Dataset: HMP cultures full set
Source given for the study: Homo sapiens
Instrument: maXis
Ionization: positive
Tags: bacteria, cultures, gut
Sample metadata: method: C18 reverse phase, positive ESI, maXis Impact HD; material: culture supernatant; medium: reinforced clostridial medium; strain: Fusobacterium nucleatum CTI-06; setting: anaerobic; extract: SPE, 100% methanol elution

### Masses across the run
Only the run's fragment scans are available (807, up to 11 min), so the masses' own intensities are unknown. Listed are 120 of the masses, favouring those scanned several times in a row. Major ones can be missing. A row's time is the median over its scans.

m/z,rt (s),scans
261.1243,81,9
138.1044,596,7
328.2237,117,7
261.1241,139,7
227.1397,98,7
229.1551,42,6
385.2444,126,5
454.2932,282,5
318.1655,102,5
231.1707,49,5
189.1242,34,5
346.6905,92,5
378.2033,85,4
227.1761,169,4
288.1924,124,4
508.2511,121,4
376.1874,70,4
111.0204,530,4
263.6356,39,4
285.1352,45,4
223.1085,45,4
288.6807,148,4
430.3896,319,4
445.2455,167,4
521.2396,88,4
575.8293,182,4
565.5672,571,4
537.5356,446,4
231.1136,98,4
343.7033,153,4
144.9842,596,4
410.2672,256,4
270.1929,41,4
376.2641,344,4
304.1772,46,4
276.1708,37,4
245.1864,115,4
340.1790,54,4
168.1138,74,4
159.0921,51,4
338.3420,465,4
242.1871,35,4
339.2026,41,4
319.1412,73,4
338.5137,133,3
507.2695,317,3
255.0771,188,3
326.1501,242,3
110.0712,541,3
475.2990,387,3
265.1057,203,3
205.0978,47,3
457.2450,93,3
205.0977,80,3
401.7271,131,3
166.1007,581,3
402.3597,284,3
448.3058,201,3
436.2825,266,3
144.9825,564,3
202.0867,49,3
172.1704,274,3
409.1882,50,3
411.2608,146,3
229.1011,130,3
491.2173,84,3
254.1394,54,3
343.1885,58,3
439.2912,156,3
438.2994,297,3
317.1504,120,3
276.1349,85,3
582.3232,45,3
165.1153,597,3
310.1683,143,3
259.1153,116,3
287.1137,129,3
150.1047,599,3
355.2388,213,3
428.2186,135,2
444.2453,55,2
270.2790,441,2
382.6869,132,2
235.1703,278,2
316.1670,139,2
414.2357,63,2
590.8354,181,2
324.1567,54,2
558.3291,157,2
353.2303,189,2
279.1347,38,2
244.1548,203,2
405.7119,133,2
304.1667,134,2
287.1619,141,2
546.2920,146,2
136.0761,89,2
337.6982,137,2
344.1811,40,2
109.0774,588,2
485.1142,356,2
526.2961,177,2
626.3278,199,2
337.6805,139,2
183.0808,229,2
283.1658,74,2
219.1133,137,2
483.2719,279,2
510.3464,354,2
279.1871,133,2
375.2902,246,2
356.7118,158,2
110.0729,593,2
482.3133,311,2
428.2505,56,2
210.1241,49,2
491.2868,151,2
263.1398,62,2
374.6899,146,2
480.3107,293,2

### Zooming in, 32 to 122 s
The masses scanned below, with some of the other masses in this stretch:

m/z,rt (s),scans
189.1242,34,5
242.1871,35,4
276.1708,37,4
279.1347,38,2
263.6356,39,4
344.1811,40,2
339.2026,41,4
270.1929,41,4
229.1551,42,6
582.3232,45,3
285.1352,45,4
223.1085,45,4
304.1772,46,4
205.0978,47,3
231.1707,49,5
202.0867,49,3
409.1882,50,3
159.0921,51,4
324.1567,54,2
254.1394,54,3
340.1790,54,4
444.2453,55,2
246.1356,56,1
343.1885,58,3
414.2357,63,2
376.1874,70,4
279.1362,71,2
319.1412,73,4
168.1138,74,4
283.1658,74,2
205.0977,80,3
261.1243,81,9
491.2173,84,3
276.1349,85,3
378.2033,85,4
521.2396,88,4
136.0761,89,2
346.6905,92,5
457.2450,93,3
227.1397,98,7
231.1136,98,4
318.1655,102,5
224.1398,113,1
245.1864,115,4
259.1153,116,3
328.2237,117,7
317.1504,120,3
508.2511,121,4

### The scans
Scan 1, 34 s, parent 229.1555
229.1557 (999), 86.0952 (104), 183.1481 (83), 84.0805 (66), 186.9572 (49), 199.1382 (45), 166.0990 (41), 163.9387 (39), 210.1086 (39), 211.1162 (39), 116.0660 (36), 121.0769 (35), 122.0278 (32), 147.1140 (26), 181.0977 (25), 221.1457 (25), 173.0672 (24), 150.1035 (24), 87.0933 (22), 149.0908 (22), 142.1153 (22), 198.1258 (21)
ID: The ion is C11H21N2O3+. This scan alone may not settle the call.

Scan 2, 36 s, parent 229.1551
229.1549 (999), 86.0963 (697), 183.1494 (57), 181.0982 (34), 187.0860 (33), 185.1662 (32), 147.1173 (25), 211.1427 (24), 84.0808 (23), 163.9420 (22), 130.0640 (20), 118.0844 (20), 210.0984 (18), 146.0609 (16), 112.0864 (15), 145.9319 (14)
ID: Ion C11H21N2O3+, likely [M+H]+ of C11H20N2O3; structure open. This scan alone may not settle the call. Confidence 0.86.
Fragment ions:
86.0963: C5H12N+
181.0982: C9H13N2O2+
183.1494: C10H19N2O+
185.1662: C10H21N2O+
229.1549: C11H21N2O3+ precursor

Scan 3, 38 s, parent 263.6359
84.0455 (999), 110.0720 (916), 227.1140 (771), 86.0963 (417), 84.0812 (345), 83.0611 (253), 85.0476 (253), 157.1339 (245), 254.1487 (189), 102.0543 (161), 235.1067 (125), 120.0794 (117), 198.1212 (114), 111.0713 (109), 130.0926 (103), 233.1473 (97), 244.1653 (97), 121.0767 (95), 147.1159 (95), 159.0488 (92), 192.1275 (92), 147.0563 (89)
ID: No annotation.

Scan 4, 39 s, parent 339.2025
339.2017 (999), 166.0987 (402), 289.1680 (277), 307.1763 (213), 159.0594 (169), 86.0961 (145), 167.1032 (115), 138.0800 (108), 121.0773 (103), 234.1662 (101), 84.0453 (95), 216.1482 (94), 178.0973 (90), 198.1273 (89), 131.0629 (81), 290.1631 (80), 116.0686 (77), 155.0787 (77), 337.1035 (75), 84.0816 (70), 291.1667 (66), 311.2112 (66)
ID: Ion formula probably C16H27N4O4+. This ion alone may not settle the call. Confidence 0.71.
Fragment ions:
84.0453: C4H6NO+
84.0816: C5H10N+
86.0961: C5H12N+
121.0773: C7H9N2+
138.0800: C7H10N2O+•
166.0987: C8H12N3O+
178.0973: C9H12N3O+
198.1273: C14H16N+
216.1482: C13H18N3+
289.1680: C15H21N4O2+
307.1763: C15H23N4O3+
339.2017: C16H27N4O4+ precursor

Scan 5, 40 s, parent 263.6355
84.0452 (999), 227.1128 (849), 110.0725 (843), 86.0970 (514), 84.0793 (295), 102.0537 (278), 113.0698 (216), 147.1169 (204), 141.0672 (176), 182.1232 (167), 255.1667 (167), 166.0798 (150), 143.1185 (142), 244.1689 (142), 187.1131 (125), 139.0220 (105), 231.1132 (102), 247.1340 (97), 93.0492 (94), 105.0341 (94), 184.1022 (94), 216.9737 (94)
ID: No annotation.

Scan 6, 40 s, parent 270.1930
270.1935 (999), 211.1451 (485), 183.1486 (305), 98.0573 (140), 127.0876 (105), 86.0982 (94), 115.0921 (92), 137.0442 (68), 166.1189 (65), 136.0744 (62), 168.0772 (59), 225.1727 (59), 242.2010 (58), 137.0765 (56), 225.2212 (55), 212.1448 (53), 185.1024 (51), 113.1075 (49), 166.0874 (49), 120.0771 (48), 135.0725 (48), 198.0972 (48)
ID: Ion C12H24N5O2+, likely [M+H]+ of C12H23N5O2; structure open. Confidence 0.91. Likely class: Carboxylic acids and derivatives. This scan alone may not settle the call.
Possible structures for C12H23N5O2 [M+H]+ (probability):
cyclo(L-Leu-Arg), CC(C)CC1NC(=O)C(CCCNC(=N)N)NC1=O (0.31)
CCC(C)C1NC(=O)C(CCCNC(=N)N)NC1=O (in silico) (0.06)
not listed (0.63)
Fragment ions:
113.1075: C6H13N2+
120.0771: C3H10N3O2+
127.0876: C6H11N2O+
136.0744: C6H8N4+•
166.0874: C9H12NO2+
168.0772: C7H10N3O2+
183.1486: C10H19N2O+
185.1024: C7H13N4O2+
211.1451: C11H19N2O2+
225.1727: C11H21N4O+
270.1935: C12H24N5O2+ precursor

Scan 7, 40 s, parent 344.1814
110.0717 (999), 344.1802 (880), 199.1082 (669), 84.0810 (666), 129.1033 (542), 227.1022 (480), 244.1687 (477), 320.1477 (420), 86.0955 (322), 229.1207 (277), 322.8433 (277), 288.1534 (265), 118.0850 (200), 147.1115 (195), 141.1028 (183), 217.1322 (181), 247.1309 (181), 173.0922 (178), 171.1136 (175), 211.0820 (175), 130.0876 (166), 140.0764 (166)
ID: Ion C15H26N3O6+, likely [M+H]+ of C15H25N3O6; structure open. Confidence 0.89.
Fragment ions:
84.0810: C5H10N+
86.0955: C5H12N+
110.0717: C5H8N3+
129.1033: C6H13N2O+
130.0876: C6H12NO2+
141.1028: C7H13N2O+
171.1136: C8H15N2O2+
173.0922: C7H13N2O3+
199.1082: C9H15N2O3+
217.1322: C13H17N2O+
227.1022: C10H15N2O4+
229.1207: C13H15N3O+•
247.1309: C10H19N2O5+
344.1802: C15H26N3O6+ precursor

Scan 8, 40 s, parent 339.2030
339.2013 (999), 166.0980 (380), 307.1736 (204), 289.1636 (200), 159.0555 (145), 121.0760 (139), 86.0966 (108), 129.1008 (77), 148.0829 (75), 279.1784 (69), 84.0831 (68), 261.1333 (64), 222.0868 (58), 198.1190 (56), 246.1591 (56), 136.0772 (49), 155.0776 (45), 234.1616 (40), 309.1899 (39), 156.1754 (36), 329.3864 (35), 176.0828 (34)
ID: Ion formula probably C16H27N4O4+. This ion alone may not settle the call. Confidence 0.59.
Fragment ions:
86.0966: C5H12N+
121.0760: C7H9N2+
156.1754: C10H22N+
159.0555: C9H7N2O+
166.0980: C8H12N3O+
176.0828: C9H10N3O+
222.0868: C10H12N3O3+
234.1616: C13H20N3O+
246.1591: C14H20N3O+
261.1333: C13H17N4O2+
339.2013: C16H27N4O4+ precursor

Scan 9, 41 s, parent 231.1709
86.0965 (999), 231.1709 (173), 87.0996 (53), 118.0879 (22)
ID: [M+H]+ of C11H22N2O3; a weak lead is H-Ile-Val-OH, CCC(C)C(N)C(=O)NC(C(=O)O)C(C)C or something close to it. Confidence 0.51. Likely class: Carboxylic acids and derivatives.
Fragment ions:
86.0965: C5H12N+
231.1709: C11H23N2O3+ precursor

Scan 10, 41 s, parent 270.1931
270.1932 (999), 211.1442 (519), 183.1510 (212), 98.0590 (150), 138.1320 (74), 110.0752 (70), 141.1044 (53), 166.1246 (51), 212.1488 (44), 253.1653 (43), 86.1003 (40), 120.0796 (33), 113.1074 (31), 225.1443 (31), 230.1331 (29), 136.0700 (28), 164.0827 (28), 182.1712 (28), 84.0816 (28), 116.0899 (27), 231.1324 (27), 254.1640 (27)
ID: Ion C12H24N5O2+, likely [M+H]+ of C12H23N5O2; structure open. This scan alone may not settle the call. Confidence 0.70.
Possible structures for C12H23N5O2 [M+H]+ (probability):
cyclo(L-Leu-Arg), CC(C)CC1NC(=O)C(CCCNC(=N)N)NC1=O (0.24)
CCC(C)C1NC(=O)C(CCCNC(=N)N)NC1=O (in silico) (0.04)
not listed (0.72)
Fragment ions:
84.0816: C5H10N+
113.1074: C6H13N2+
211.1442: C11H19N2O2+
253.1653: C12H21N4O2+
270.1932: C12H24N5O2+ precursor

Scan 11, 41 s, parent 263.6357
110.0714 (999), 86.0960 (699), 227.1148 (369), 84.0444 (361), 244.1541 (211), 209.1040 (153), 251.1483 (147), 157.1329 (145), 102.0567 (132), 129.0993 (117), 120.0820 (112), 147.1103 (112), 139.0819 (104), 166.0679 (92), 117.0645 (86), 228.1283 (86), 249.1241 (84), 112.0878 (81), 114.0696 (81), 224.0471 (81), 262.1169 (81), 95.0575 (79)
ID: Unknown.

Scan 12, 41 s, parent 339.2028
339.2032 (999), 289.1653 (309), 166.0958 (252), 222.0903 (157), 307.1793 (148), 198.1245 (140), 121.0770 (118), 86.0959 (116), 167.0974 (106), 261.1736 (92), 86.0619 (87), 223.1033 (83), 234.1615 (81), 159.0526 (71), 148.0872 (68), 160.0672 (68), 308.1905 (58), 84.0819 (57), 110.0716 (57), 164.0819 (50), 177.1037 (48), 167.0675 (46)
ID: Ion formula probably C16H27N4O4+. This ion alone may not settle the call. Confidence 0.68.
Fragment ions:
84.0819: C5H10N+
86.0959: C5H12N+
110.0716: C5H8N3+
121.0770: C7H9N2+
148.0872: C8H10N3+
164.0819: C8H10N3O+
177.1037: C10H13N2O+
198.1245: C9H16N3O2+
234.1615: C13H20N3O+
289.1653: C15H21N4O2+
307.1793: C15H23N4O3+
339.2032: C16H27N4O4+ precursor

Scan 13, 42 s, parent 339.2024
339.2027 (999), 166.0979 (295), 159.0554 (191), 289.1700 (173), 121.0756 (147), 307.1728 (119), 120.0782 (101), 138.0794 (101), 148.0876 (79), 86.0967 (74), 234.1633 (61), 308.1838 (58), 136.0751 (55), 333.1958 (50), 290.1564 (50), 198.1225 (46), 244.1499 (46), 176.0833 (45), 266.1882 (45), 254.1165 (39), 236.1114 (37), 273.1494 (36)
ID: Low-mass fragments fit 86.0967 C5H12N+.

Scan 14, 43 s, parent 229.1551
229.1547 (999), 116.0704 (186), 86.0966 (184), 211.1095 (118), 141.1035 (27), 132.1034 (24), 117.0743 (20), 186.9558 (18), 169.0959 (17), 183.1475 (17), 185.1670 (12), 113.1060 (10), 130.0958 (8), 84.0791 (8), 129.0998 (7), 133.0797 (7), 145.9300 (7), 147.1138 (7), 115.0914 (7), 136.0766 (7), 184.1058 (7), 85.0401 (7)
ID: Ion C11H21N2O3+, likely [M+H]+ of C11H20N2O3; structure open. Confidence 0.85. Likely class: Carboxylic acids and derivatives. This scan alone may not settle the call.
Possible structures for C11H20N2O3 [M+H]+ (probability):
Leucylproline, CC(C)CC(N)C(=O)N1CCCC1C(=O)O (0.09)
H-Ile-Pro-OH, CCC(C)C(N)C(=O)N1CCCC1C(=O)O (0.03)
not listed (0.88)
Fragment ions:
86.0966: C5H12N+
116.0704: C5H10NO2+
132.1034: C6H14NO2+
141.1035: C7H13N2O+
229.1547: C11H21N2O3+ precursor

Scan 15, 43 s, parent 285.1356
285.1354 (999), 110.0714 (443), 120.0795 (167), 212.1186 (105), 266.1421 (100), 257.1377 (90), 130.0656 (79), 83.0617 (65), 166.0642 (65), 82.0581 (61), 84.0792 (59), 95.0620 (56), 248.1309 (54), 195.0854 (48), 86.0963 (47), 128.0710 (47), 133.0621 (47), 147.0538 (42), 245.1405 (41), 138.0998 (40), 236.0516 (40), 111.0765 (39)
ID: Ion C15H17N4O2+, likely [M+H]+ of C15H16N4O2; structure open. This scan alone may not settle the call. Confidence 0.78.
Possible structures (probability):
CYCLO(-HIS-PHE), O=C1NC(Cc2cnc[nH]2)C(=O)NC1Cc1ccccc1 as [M+H]+ (0.27)
Histidinyl-Phenylalanine, NC(Cc1cnc[nH]1)C(=O)NC(Cc1ccccc1)C(=O)O as [M+H-H2O]+ (0.03)
not listed (0.70)
Fragment ions:
83.0617: C4H7N2+
86.0963: C5H12N+
110.0714: C5H8N3+
128.0710: C6H10NO2+
130.0656: C9H8N+
166.0642: C12H8N+
212.1186: C13H14N3+
285.1354: C15H17N4O2+ precursor

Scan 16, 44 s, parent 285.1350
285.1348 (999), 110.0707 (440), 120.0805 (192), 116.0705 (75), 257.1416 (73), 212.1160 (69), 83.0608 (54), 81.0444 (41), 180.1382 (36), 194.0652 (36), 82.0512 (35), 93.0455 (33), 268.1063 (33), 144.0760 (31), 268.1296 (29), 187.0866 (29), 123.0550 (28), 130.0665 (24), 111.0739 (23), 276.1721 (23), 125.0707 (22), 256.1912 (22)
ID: Ion formula probably C15H17N4O2+. Confidence 0.65.
Possible structures (probability):
CYCLO(-HIS-PHE), O=C1NC(Cc2cnc[nH]2)C(=O)NC1Cc1ccccc1 as [M+H]+ (0.38)
Histidinyl-Phenylalanine, NC(Cc1cnc[nH]1)C(=O)NC(Cc1ccccc1)C(=O)O as [M+H-H2O]+ (0.03)
not listed (0.59)
Fragment ions:
81.0444: C4H5N2+
83.0608: C4H7N2+
93.0455: C5H5N2+
110.0707: C5H8N3+
116.0705: C5H10NO2+
120.0805: C8H10N+
123.0550: C6H7N2O+
125.0707: C6H9N2O+
130.0665: C9H8N+
144.0760: C5H10N3O2+
187.0866: C11H11N2O+
257.1416: C14H17N4O+
268.1063: C15H14N3O2+
285.1348: C15H17N4O2+ precursor

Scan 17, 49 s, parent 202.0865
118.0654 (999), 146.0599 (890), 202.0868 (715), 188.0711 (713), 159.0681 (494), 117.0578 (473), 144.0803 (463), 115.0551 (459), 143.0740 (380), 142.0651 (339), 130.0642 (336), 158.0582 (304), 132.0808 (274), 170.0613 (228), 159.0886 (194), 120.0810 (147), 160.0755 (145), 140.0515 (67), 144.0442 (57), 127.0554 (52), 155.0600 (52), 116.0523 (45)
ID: The ion is C12H12NO2+. Confidence 0.98.
Possible structures for C12H13NO3 [M+H-H2O]+ (probability):
COC(=O)C(O)Cc1c[nH]c2ccccc12 (0.07)
alpha-Methoxy-1H-indole-3-propanoic acid, COC(Cc1c[nH]c2ccccc12)C(=O)O (0.04)
not listed (0.89)
Fragment ions:
115.0551: C9H7+
117.0578: C8H7N+•
118.0654: C8H8N+
120.0810: C8H10N+
127.0554: C10H7+
130.0642: C9H8N+
132.0808: C9H10N+
142.0651: C10H8N+
143.0740: C10H9N+•
144.0442: C9H6NO+
144.0803: C10H10N+
146.0599: C9H8NO+
159.0681: C10H9NO+•
160.0755: C10H10NO+
170.0613: C11H8NO+
188.0711: C11H10NO2+
202.0868: C12H12NO2+ precursor

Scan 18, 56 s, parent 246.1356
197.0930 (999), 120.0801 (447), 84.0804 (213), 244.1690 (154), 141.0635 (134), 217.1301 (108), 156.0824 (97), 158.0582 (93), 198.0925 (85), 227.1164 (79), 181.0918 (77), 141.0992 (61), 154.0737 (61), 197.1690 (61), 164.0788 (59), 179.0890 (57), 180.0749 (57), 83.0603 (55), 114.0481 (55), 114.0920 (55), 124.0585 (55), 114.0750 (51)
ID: Low-mass fragments fit 84.0804 C5H10N+, 83.0603 C4H7N2+.

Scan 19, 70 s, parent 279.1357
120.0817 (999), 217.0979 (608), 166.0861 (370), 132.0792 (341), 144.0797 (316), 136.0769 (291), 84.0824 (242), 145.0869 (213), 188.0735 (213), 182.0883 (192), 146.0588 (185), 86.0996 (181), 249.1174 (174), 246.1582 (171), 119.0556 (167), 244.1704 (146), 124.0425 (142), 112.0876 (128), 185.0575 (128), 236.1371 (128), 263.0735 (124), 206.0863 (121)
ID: Losses from the precursor: C3H9NO2 to 188.0735. Low-mass fragments fit 136.0769 C8H10NO+, 120.0817 C8H10N+.

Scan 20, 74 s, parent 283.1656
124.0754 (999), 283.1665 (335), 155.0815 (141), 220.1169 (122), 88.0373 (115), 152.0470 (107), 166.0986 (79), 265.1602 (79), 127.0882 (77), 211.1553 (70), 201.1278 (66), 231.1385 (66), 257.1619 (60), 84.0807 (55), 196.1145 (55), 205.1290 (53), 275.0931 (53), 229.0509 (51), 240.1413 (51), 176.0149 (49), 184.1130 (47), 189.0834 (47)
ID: Ion formula probably C14H23N2O4+. Confidence 0.57.
Fragment ions:
84.0807: C5H10N+
124.0754: C7H10NO+
152.0470: C8H8O3+•
155.0815: C7H11N2O2+
184.1130: C13H14N+
283.1665: C14H23N2O4+ precursor

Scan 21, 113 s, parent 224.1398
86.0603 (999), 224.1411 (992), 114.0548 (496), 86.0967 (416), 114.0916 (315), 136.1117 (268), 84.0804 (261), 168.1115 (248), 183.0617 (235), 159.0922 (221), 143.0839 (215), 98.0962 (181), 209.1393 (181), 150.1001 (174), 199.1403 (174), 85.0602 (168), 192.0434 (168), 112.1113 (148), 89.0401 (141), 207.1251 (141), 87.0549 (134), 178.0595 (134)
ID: Tentative formulas, best first: C11H18N3O2+ 0.19. Low-mass fragments fit 114.0548 C5H8NO2+, 112.1113 C7H14N+, 98.0962 C6H12N+, 87.0549 C3H7N2O+, 86.0967 C5H12N+, 86.0603 C4H8NO+, 84.0804 C5H10N+.

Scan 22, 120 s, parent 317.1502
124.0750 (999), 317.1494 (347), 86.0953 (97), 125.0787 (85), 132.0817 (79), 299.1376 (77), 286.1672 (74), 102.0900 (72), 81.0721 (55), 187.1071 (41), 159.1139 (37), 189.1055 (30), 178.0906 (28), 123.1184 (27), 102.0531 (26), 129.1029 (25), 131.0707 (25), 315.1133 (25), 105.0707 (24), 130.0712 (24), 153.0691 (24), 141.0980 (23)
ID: Ion C17H21N2O4+, likely [M+H]+ of C17H20N2O4; structure open. Confidence 0.96.
Fragment ions:
86.0953: C5H12N+
124.0750: C7H10NO+
132.0817: C9H10N+
187.1071: C8H15N2O3+
299.1376: C17H19N2O3+
317.1494: C17H21N2O4+ precursor

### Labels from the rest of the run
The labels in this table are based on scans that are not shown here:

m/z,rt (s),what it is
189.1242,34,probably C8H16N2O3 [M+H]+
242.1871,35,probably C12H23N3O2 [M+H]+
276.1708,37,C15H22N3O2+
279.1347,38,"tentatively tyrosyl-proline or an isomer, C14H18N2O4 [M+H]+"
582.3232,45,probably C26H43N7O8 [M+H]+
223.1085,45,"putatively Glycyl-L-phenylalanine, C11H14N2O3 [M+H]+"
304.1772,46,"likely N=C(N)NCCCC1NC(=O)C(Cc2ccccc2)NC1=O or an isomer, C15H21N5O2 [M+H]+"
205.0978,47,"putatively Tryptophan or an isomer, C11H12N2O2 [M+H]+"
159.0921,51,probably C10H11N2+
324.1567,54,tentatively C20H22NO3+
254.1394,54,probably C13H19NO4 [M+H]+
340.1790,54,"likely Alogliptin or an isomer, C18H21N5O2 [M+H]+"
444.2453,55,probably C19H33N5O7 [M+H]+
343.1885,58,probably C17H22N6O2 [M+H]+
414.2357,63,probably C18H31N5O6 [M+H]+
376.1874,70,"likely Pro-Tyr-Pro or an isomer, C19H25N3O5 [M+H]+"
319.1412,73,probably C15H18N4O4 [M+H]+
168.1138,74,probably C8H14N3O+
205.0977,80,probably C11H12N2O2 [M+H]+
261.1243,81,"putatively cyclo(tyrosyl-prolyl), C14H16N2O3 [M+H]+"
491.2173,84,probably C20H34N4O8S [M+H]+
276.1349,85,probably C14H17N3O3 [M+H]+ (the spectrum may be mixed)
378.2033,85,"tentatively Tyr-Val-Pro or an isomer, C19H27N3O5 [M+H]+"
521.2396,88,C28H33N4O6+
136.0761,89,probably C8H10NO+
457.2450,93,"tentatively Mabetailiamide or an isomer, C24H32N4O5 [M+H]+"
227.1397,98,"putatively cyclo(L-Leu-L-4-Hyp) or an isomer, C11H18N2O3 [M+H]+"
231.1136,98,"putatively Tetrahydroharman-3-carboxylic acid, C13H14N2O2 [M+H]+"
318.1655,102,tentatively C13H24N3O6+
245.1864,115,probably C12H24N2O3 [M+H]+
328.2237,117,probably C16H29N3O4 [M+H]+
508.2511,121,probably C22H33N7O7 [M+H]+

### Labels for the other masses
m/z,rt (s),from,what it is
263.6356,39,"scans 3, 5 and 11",unassigned
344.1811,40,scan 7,probably C15H25N3O6 [M+H]+
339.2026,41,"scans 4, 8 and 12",tentatively C16H27N4O4+
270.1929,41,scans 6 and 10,probably C12H23N5O2 [M+H]+
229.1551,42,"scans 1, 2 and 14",probably C11H20N2O3 [M+H]+
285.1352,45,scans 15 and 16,probably C15H16N4O2 [M+H]+
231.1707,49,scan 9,"tentatively H-Ile-Val-OH or an isomer, C11H22N2O3 [M+H]+"
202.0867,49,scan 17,C12H12NO2+
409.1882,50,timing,probably [2M+H]+ of the molecule that gives 205.0978 (putatively Tryptophan or an isomer)
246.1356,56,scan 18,unassigned
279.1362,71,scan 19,unassigned
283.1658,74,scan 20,tentatively C14H23N2O4+
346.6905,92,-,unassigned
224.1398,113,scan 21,unassigned
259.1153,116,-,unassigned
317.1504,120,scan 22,probably C17H20N2O4 [M+H]+

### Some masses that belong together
- At 47 s, 2 masses probably come from one molecule, putatively Tryptophan or an isomer (C11H12N2O2): 205.0978 [M+H]+ and 409.1882 [2M+H]+.